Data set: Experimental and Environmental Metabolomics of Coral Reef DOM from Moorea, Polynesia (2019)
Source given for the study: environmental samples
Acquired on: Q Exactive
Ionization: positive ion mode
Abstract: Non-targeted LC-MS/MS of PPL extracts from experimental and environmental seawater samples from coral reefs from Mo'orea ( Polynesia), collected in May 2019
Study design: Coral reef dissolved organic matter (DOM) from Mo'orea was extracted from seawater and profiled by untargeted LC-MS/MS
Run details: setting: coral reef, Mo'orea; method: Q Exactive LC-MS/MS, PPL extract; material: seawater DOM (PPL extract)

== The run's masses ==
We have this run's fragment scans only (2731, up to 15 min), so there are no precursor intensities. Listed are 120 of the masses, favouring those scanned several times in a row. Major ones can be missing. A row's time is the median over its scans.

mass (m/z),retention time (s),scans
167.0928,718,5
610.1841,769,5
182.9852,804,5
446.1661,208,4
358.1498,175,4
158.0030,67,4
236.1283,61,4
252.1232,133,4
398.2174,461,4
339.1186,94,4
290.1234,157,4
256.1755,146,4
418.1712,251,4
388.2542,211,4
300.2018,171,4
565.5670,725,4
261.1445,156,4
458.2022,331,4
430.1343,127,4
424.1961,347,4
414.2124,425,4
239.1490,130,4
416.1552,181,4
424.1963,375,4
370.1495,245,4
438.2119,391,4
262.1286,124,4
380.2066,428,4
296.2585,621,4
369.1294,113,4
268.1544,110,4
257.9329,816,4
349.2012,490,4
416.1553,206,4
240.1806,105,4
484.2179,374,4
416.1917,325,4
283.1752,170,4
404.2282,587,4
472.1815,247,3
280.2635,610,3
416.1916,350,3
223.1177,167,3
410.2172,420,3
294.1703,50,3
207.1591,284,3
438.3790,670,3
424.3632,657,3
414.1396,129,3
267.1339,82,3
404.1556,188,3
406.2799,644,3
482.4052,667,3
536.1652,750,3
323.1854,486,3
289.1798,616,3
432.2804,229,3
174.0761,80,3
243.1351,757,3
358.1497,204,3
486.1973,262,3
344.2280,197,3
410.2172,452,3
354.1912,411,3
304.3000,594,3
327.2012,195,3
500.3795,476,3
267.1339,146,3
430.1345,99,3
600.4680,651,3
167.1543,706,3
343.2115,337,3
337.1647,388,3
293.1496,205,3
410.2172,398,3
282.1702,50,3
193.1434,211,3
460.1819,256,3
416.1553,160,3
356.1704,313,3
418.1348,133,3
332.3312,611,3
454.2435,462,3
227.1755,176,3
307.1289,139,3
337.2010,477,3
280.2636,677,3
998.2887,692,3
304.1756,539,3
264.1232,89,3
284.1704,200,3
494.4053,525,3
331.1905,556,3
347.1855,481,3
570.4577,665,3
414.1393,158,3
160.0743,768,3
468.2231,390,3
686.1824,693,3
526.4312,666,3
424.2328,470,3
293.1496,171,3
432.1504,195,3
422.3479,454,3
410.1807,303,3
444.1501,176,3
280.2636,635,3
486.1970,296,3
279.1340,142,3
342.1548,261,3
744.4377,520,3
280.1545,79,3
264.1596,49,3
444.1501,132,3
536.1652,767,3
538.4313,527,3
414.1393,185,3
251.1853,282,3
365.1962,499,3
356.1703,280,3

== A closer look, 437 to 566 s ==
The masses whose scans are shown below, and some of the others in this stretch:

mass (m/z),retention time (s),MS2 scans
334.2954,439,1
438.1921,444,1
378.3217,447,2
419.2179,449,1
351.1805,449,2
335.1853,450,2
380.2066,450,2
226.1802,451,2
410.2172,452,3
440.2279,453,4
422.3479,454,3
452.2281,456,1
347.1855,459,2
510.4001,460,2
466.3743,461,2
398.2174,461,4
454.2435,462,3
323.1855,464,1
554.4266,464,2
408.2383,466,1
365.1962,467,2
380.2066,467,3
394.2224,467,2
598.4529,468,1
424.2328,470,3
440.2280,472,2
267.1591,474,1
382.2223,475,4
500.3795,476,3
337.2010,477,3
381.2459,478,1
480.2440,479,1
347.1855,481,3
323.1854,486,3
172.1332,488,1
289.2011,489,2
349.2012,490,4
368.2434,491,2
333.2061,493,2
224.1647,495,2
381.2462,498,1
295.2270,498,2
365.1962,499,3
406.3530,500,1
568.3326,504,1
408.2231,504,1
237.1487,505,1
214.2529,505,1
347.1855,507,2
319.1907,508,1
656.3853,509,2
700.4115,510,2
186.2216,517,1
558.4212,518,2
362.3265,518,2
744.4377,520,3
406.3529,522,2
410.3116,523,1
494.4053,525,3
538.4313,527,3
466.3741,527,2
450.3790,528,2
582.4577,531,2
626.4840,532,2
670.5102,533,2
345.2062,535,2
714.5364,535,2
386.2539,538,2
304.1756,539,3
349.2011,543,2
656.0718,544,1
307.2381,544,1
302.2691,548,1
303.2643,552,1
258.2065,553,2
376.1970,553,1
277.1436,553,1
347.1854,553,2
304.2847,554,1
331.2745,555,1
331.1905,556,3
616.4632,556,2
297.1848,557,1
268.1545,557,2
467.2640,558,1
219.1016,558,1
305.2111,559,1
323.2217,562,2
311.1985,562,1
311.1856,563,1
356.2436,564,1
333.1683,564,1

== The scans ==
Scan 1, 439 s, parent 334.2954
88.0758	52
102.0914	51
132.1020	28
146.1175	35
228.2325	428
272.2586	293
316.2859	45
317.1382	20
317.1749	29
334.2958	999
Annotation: [M+H]+ of C18H39NO4; a weak lead is 2-[2-[decyl-[2-(2-hydroxyethoxy)ethyl]amino]ethoxy]ethanol, CCCCCCCCCCN(CCOCCO)CCOCCO or something close to it. Estimated probability 0.51.
Candidates for C18H39NO4 [M+H]+, with the chance of each:
2-[2-[decyl-[2-(2-hydroxyethoxy)ethyl]amino]ethoxy]ethanol, CCCCCCCCCCN(CCOCCO)CCOCCO: 0.35
none of these: 0.65
Peaks:
334.2958 C18H40NO4+ precursor
272.2586 C16H34NO2+ (loss of C2H6O2)
228.2325 C14H30NO+
146.1175 C7H16NO2+
132.1020 C6H14NO2+
102.0914 C5H12NO+
88.0758 C4H10NO+

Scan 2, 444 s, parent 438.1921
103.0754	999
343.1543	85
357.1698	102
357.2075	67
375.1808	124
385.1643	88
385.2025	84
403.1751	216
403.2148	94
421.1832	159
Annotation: By mass alone: 103.0754 C5H11O2+.

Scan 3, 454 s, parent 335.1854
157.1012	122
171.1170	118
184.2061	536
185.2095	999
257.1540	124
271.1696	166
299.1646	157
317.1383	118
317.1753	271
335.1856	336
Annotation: Composition C19H27O5+; not identified further. Estimated probability 1.00.
Peaks:
335.1856 C19H27O5+ precursor
317.1753 C19H25O4+ (loss of H2O)
299.1646 C19H23O3+ (loss of 2 H2O)
271.1696 C18H23O2+ (loss of CH2O2 + H2O)
257.1540 C17H21O2+ (loss of C2H6O3)
171.1170 C13H15+
157.1012 C12H13+

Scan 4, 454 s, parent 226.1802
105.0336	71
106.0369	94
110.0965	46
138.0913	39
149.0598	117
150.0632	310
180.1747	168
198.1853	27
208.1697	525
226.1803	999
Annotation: Composition C13H24NO2+; not identified further. A better scan would help confirm this. Estimated probability 0.95.
Peaks:
226.1803 C13H24NO2+ precursor
208.1697 C13H22NO+ (loss of H2O)
198.1853 C12H24NO+ (loss of CO)
180.1747 C12H22N+ (loss of CH2O2)
138.0913 C8H12NO+ (loss of C5H12O)
110.0965 C7H12N+
105.0336 C7H5O+

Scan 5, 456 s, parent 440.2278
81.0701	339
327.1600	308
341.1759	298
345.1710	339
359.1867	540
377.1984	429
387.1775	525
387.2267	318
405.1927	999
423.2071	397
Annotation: Likely formula C22H30O8 ([M+NH4]+, ion C22H34NO8+).

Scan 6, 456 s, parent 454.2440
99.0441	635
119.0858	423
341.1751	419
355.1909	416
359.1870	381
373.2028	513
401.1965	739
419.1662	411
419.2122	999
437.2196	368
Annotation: Likely formula C23H32O8 ([M+NH4]+, ion C23H36NO8+). Estimated probability 0.96.
Peaks:
401.1965 C23H29O6+ (loss of 2 H2O + NH3)
355.1909 C22H27O4+
341.1751 C21H25O4+
119.0858 C9H11+
99.0441 C5H7O2+

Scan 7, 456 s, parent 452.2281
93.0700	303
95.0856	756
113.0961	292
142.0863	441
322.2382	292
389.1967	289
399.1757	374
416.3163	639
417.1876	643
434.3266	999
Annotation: Best ion formula, uncertain: C23H34NO8+. Estimated probability 0.53.
Peaks:
389.1967 C22H29O6+ (loss of CH5NO2)
322.2382 C19H32NO3+
113.0961 C7H13O+
95.0856 C7H11+
93.0700 C7H9+

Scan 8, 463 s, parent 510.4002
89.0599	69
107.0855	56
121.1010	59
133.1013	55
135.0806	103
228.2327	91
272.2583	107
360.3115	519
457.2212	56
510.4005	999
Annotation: Likely formula C26H55NO8 ([M+H]+, ion C26H56NO8+). Estimated probability 0.73.
Candidates for C26H55NO8 [M+H]+, with the chance of each:
CCCCCCCCCCN(CCOCCOCCOCCO)CCOCCOCCOCCO: 0.50
none of these: 0.50
Peaks:
510.4005 C26H56NO8+ precursor
360.3115 C20H42NO4+
272.2583 C16H34NO2+
228.2327 C14H30NO+
135.0806 C9H11O+
133.1013 C10H13+
121.1010 C9H13+
107.0855 C8H11+
89.0599 C4H9O2+

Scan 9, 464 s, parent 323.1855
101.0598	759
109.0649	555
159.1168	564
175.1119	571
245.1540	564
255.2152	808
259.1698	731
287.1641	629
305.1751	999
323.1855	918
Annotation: Likely formula C18H26O5 ([M+H]+, ion C18H27O5+). Estimated probability 0.84.
Peaks:
323.1855 C18H27O5+ precursor
305.1751 C18H25O4+ (loss of H2O)
287.1641 C18H23O3+ (loss of 2 H2O)
259.1698 C17H23O2+ (loss of CH2O2 + H2O)
245.1540 C16H21O2+ (loss of C2H6O3)
175.1119 C12H15O+
159.1168 C12H15+
109.0649 C7H9O+
101.0598 C5H9O2+

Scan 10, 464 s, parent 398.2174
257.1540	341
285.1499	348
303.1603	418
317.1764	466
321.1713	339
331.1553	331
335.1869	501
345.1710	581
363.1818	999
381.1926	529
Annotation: Likely formula C20H28O7 ([M+NH4]+, ion C20H32NO7+).

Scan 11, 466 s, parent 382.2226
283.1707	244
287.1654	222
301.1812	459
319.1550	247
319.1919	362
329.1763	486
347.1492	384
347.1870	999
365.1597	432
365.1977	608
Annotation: Likely formula C20H28O6 ([M+NH4]+, ion C20H32NO6+).

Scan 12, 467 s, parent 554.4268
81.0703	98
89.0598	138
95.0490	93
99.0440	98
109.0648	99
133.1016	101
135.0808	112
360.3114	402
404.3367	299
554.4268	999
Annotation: Likely formula C28H59NO9 ([M+H]+, ion C28H60NO9+). A better scan would help confirm this. Estimated probability 0.72.
Candidates for C28H59NO9 [M+H]+, with the chance of each:
CCCCCCCCCCN(CCOCCOCCOCCO)CCOCCOCCOCCOCCO (in silico): 0.15
none of these: 0.85
Peaks:
554.4268 C28H60NO9+ precursor
404.3367 C22H46NO5+
360.3114 C20H42NO4+
135.0808 C9H11O+
133.1016 C10H13+
109.0648 C7H9O+
99.0440 C5H7O2+
95.0490 C6H7O+
89.0598 C4H9O2+
81.0703 C6H9+

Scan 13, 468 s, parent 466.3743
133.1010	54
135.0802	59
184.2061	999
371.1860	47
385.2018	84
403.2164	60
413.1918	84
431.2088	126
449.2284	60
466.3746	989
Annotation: Best ion formula, uncertain: C24H52NO7+. The call may need more than this one scan. Estimated probability 0.73.
Peaks:
466.3746 C24H52NO7+ precursor
184.2061 C12H26N+
135.0802 C9H11O+
133.1010 C10H13+

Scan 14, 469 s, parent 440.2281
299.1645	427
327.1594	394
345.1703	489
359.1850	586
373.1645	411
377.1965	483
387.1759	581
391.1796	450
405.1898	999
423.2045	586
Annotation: Composition C22H34NO8+; not identified further. Estimated probability 1.00.
Peaks:
377.1965 C21H29O6+ (loss of CH5NO2)
373.1645 C21H25O6+
359.1850 C21H27O5+
345.1703 C20H25O5+
327.1594 C20H23O4+
299.1645 C19H23O3+

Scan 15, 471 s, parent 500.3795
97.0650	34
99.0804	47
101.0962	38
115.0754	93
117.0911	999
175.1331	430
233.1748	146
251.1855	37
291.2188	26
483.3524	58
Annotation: Likely PPG (8), CC(O)COC(C)COC(C)COC(C)COC(C)COC(C)COC(C)COC(C)CO (C24H50O9, [M+NH4]+). Estimated probability 0.75. Likely class: Organooxygen compounds.
Candidates for C24H50O9 [M+NH4]+, with the chance of each:
PPG (8), CC(O)COC(C)COC(C)COC(C)COC(C)COC(C)COC(C)COC(C)CO: 0.75
OCCCOCCCOCCCOCCCOCCCOCCCOCCCOCCCO: 0.05
CC(O)COC(C)COC(C)COC(C)COCC(C)OCC(C)OCC(C)OCC(C)O: 0.04
none of these: 0.16
Peaks:
483.3524 C24H51O9+ (loss of NH3)
233.1748 C12H25O4+
175.1331 C9H19O3+
117.0911 C6H13O2+
115.0754 C6H11O2+
99.0804 C6H11O+

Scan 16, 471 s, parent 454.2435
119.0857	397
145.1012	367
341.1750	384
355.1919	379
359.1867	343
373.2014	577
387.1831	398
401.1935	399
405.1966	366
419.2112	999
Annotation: Likely formula C23H32O8 ([M+NH4]+, ion C23H36NO8+). Estimated probability 0.97.
Peaks:
373.2014 C22H29O5+
341.1750 C21H25O4+
145.1012 C11H13+
119.0857 C9H11+

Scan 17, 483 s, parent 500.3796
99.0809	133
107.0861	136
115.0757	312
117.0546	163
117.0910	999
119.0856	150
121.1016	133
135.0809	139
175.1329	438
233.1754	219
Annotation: Likely PPG (8), CC(O)COC(C)COC(C)COC(C)COC(C)COC(C)COC(C)COC(C)CO or a close isomer (C24H50O9, [M+NH4]+). Estimated probability 0.79. Likely class: Organooxygen compounds.
Candidates for C24H50O9 [M+NH4]+, with the chance of each:
PPG (8), CC(O)COC(C)COC(C)COC(C)COC(C)COC(C)COC(C)COC(C)CO: 0.21
none of these: 0.79
Peaks:
233.1754 C12H25O4+
175.1329 C9H19O3+
135.0809 C9H11O+
121.1016 C9H13+
119.0856 C9H11+
117.0910 C6H13O2+
117.0546 C5H9O3+
115.0757 C6H11O2+
107.0861 C8H11+
99.0809 C6H11O+

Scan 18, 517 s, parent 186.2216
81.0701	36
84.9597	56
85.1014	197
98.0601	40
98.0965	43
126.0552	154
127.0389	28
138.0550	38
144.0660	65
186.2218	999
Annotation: Composition C12H28N+; not identified further.

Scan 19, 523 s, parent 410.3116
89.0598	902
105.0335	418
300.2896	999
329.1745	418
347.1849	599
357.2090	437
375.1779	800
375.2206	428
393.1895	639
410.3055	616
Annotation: By mass alone: 89.0598 C4H9O2+.

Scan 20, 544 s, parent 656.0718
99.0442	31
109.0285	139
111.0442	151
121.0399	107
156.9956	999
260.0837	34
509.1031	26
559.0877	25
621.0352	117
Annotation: Mass differences fit H2O + NH3 to 621.0352. By mass alone: 111.0442 C6H7O2+, 109.0285 C6H5O2+.

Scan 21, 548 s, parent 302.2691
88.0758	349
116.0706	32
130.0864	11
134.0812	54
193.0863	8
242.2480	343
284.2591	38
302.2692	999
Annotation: Composition C17H36NO3+; not identified further. Estimated probability 1.00. Likely class: Carboxylic acids and derivatives.
Peaks:
302.2692 C17H36NO3+ precursor
284.2591 C17H34NO2+ (loss of H2O)
242.2480 C15H32NO+ (loss of C2H4O2)
134.0812 C5H12NO3+
116.0706 C5H10NO2+
88.0758 C4H10NO+

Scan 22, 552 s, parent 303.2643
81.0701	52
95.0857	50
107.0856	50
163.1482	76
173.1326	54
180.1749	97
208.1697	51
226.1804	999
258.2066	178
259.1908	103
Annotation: Best ion formula, uncertain: C16H35N2O3+. Estimated probability 0.60.
Peaks:
258.2066 C14H28NO3+ (loss of C2H7N)
226.1804 C13H24NO2+
208.1697 C13H22NO+
163.1482 C12H19+
107.0856 C8H11+
95.0857 C7H11+
81.0701 C6H9+

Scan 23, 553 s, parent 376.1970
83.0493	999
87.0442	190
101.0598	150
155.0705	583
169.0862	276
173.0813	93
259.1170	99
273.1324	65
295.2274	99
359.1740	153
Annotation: Likely formula C17H26O8 ([M+NH4]+, ion C17H30NO8+). Estimated probability 0.98. Likely class: Carboxylic acids and derivatives.
Peaks:
259.1170 C12H19O6+
173.0813 C8H13O4+
169.0862 C9H13O3+
155.0705 C8H11O3+
101.0598 C5H9O2+
87.0442 C4H7O2+
83.0493 C5H7O+

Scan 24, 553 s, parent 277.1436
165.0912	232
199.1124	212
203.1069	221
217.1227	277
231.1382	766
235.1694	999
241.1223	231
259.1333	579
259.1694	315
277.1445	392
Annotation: Composition C16H21O4+; not identified further. Estimated probability 1.00.
Peaks:
277.1445 C16H21O4+ precursor
259.1333 C16H19O3+ (loss of H2O)
241.1223 C16H17O2+ (loss of 2 H2O)
231.1382 C15H19O2+ (loss of CH2O2)
217.1227 C14H17O2+ (loss of C2H4O2)
203.1069 C13H15O2+ (loss of C3H6O2)
199.1124 C14H15O+ (loss of C2H6O3)
165.0912 C10H13O2+

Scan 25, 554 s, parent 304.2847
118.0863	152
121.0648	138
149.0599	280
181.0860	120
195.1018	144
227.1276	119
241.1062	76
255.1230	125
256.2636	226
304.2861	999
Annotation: Composition C17H38NO3+; not identified further.

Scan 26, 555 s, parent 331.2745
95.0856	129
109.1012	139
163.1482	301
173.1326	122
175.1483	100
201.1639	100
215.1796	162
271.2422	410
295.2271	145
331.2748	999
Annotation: Best ion formula, uncertain: C21H35N2O+. This ion alone may not settle the call. Estimated probability 0.60.
Peaks:
331.2748 C21H35N2O+ precursor
271.2422 C20H31+ (loss of CH4N2O)
215.1796 C16H23+
201.1639 C15H21+
175.1483 C13H19+
173.1326 C13H17+
163.1482 C12H19+
109.1012 C8H13+
95.0856 C7H11+

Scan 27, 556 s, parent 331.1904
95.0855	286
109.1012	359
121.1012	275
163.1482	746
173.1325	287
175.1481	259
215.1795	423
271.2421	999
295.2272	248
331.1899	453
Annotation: Composition C20H27O4+; not identified further. Estimated probability 1.00.
Peaks:
331.1899 C20H27O4+ precursor
215.1795 C16H23+
175.1481 C13H19+
173.1325 C13H17+
163.1482 C12H19+
121.1012 C9H13+
109.1012 C8H13+
95.0855 C7H11+

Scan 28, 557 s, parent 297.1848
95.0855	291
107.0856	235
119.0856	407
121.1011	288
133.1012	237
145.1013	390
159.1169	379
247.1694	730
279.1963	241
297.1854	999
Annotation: Composition C20H25O2+; not identified further. Estimated probability 1.00.
Peaks:
297.1854 C20H25O2+ precursor
247.1694 C16H23O2+ (loss of C4H2)
159.1169 C12H15+
145.1013 C11H13+
133.1012 C10H13+
121.1011 C9H13+
119.0856 C9H11+
107.0856 C8H11+
95.0855 C7H11+

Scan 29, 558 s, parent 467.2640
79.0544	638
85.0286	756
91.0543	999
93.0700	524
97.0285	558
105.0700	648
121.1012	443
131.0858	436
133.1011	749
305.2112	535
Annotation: Composition C25H39O8+; not identified further. Estimated probability 1.00.
Peaks:
305.2112 C19H29O3+
133.1011 C10H13+
131.0858 C10H11+
121.1012 C9H13+
105.0700 C8H9+
97.0285 C5H5O2+
93.0700 C7H9+
91.0543 C7H7+
85.0286 C4H5O2+
79.0544 C6H7+

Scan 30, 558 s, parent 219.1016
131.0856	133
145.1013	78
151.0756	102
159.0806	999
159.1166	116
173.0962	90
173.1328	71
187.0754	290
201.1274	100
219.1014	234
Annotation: Composition C13H15O3+; not identified further. Estimated probability 1.00.
Peaks:
219.1014 C13H15O3+ precursor
187.0754 C12H11O2+ (loss of CH4O)
173.0962 C12H13O+ (loss of CH2O2)
159.0806 C11H11O+ (loss of C2H4O2)
151.0756 C9H11O2+ (loss of C4H4O)
145.1013 C11H13+ (loss of C2H2O3)
131.0856 C10H11+ (loss of C3H4O3)

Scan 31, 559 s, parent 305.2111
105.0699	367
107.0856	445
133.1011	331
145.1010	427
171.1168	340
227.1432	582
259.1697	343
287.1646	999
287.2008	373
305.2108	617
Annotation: Composition C19H29O3+; not identified further. Estimated probability 1.00.
Peaks:
305.2108 C19H29O3+ precursor
287.2008 C19H27O2+ (loss of H2O)
259.1697 C17H23O2+ (loss of C2H6O)
227.1432 C16H19O+
171.1168 C13H15+
145.1010 C11H13+
133.1011 C10H13+
107.0856 C8H11+
105.0699 C8H9+

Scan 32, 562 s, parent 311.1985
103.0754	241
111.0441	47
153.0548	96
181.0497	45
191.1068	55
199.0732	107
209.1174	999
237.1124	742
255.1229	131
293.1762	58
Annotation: By mass alone: 153.0548 C8H9O3+, 103.0754 C5H11O2+.

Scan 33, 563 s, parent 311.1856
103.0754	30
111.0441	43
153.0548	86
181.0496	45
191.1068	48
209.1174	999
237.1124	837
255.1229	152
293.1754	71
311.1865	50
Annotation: Best ion formula, uncertain: C17H27O5+. Estimated probability 0.83.
Peaks:
311.1865 C17H27O5+ precursor
293.1754 C17H25O4+ (loss of H2O)
255.1229 C13H19O5+ (loss of C4H8)
237.1124 C13H17O4+ (loss of C4H10O)
209.1174 C12H17O3+
191.1068 C12H15O2+
181.0496 C9H9O4+
153.0548 C8H9O3+
111.0441 C6H7O2+

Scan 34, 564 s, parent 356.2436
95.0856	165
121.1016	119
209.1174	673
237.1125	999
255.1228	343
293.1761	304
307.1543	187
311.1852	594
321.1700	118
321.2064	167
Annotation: Best ion formula, uncertain: C19H34NO5+. Estimated probability 0.76.
Peaks:
321.2064 C19H29O4+ (loss of H2O + NH3)
311.1852 C17H27O5+ (loss of C2H7N)
255.1228 C13H19O5+
209.1174 C12H17O3+
121.1016 C9H13+
95.0856 C7H11+

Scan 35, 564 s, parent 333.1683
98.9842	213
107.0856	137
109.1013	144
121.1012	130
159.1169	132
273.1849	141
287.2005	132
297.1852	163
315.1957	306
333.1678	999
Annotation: Best ion formula, uncertain: C17H26NaO5+. A better scan would help confirm this. Estimated probability 0.80.
Peaks:
333.1678 C17H26NaO5+ precursor
159.1169 C12H15+
121.1012 C9H13+
109.1013 C8H13+
107.0856 C8H11+

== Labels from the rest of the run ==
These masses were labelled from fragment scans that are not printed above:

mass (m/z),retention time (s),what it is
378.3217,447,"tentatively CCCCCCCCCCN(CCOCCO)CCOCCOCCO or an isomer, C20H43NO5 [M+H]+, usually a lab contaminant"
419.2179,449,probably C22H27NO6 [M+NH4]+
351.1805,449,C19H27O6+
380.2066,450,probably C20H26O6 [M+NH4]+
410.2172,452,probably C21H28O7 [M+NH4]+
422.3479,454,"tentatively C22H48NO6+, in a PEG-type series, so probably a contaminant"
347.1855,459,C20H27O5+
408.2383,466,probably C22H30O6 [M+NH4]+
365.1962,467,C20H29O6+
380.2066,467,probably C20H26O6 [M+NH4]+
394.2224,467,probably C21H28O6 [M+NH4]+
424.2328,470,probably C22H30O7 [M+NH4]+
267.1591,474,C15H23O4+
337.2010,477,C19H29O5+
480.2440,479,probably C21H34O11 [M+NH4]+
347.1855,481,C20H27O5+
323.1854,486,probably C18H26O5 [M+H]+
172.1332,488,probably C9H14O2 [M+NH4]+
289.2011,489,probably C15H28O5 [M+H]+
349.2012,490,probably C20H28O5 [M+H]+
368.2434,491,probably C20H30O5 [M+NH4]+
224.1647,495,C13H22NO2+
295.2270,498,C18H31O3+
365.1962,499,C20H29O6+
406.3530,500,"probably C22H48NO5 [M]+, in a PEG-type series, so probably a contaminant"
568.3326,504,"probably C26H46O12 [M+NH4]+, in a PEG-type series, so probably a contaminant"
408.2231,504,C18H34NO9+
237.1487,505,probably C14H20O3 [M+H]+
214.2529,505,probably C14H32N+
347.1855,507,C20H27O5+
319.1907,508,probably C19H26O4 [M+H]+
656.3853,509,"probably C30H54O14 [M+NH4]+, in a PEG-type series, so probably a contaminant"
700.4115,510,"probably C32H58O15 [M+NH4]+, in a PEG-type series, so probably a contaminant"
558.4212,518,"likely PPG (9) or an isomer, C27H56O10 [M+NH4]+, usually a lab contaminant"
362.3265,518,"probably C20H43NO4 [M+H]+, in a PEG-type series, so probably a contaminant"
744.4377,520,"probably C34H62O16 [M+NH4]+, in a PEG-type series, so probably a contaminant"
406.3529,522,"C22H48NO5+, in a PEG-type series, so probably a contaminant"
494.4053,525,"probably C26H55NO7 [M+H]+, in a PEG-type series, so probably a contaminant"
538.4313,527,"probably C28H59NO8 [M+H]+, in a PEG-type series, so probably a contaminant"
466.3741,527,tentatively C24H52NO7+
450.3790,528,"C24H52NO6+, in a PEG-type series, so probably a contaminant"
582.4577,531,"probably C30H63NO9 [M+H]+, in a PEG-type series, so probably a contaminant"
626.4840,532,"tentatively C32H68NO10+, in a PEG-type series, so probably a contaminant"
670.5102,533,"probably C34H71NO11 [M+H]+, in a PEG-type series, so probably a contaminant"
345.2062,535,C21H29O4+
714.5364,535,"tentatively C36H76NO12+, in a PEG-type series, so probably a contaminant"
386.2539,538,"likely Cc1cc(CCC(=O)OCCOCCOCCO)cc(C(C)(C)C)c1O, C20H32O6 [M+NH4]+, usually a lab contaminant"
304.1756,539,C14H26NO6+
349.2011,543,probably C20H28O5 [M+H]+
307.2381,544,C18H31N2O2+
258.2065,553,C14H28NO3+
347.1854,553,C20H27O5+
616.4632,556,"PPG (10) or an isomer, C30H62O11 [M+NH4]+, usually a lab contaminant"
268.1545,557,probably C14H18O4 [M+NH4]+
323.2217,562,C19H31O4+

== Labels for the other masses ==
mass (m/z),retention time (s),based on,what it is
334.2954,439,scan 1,"tentatively 2-[2-[decyl-[2-(2-hydroxyethoxy)ethyl]amino]ethoxy]ethanol or an isomer, C18H39NO4 [M+H]+, usually a lab contaminant"
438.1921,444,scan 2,not assigned
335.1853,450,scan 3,C19H27O5+
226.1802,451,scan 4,probably C13H24NO2+
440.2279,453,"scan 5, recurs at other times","probably C22H30O8 [M+NH4]+ (perhaps background, or a peak's tail)"
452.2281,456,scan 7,tentatively C23H34NO8+
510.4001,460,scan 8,"probably C26H55NO8 [M+H]+, in a PEG-type series, so probably a contaminant"
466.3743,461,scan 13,"tentatively C24H52NO7+, in a PEG-type series, so probably a contaminant"
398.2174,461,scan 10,probably C20H28O7 [M+NH4]+
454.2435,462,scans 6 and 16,probably C23H32O8 [M+NH4]+
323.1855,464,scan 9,probably C18H26O5 [M+H]+
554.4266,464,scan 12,"probably C28H59NO9 [M+H]+, in a PEG-type series, so probably a contaminant"
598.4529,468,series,"probably a PEG-type polymer or detergent, in a series with steps of C2H4O"
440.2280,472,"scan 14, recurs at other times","C22H34NO8+ (perhaps background, or a peak's tail)"
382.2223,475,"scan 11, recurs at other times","probably C20H28O6 [M+NH4]+ (perhaps background, or a peak's tail)"
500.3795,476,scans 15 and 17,"likely PPG (8), C24H50O9 [M+NH4]+, usually a lab contaminant"
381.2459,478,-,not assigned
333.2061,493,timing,probably [M+H-H2O]+ of the molecule that gives 368.2434 (C20H30O5)
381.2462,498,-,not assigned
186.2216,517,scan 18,probably C12H28N+
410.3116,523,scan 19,not assigned
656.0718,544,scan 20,not assigned
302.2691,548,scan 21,C17H36NO3+
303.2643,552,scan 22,tentatively C16H35N2O3+
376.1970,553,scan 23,probably C17H26O8 [M+NH4]+
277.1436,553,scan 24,C16H21O4+
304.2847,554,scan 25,probably C17H38NO3+
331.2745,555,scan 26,tentatively C21H35N2O+
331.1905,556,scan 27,C20H27O4+
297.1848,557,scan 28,C20H25O2+
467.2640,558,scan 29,C25H39O8+
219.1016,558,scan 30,C13H15O3+
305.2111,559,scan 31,C19H29O3+
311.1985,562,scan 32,not assigned
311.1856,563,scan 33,tentatively C17H27O5+
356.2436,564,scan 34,tentatively C19H34NO5+
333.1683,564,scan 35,tentatively C17H26NaO5+

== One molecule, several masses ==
- At 491 s, 2 masses probably come from one molecule, C20H30O5: 368.2434 [M+NH4]+ and 333.2061 [M+H-H2O]+.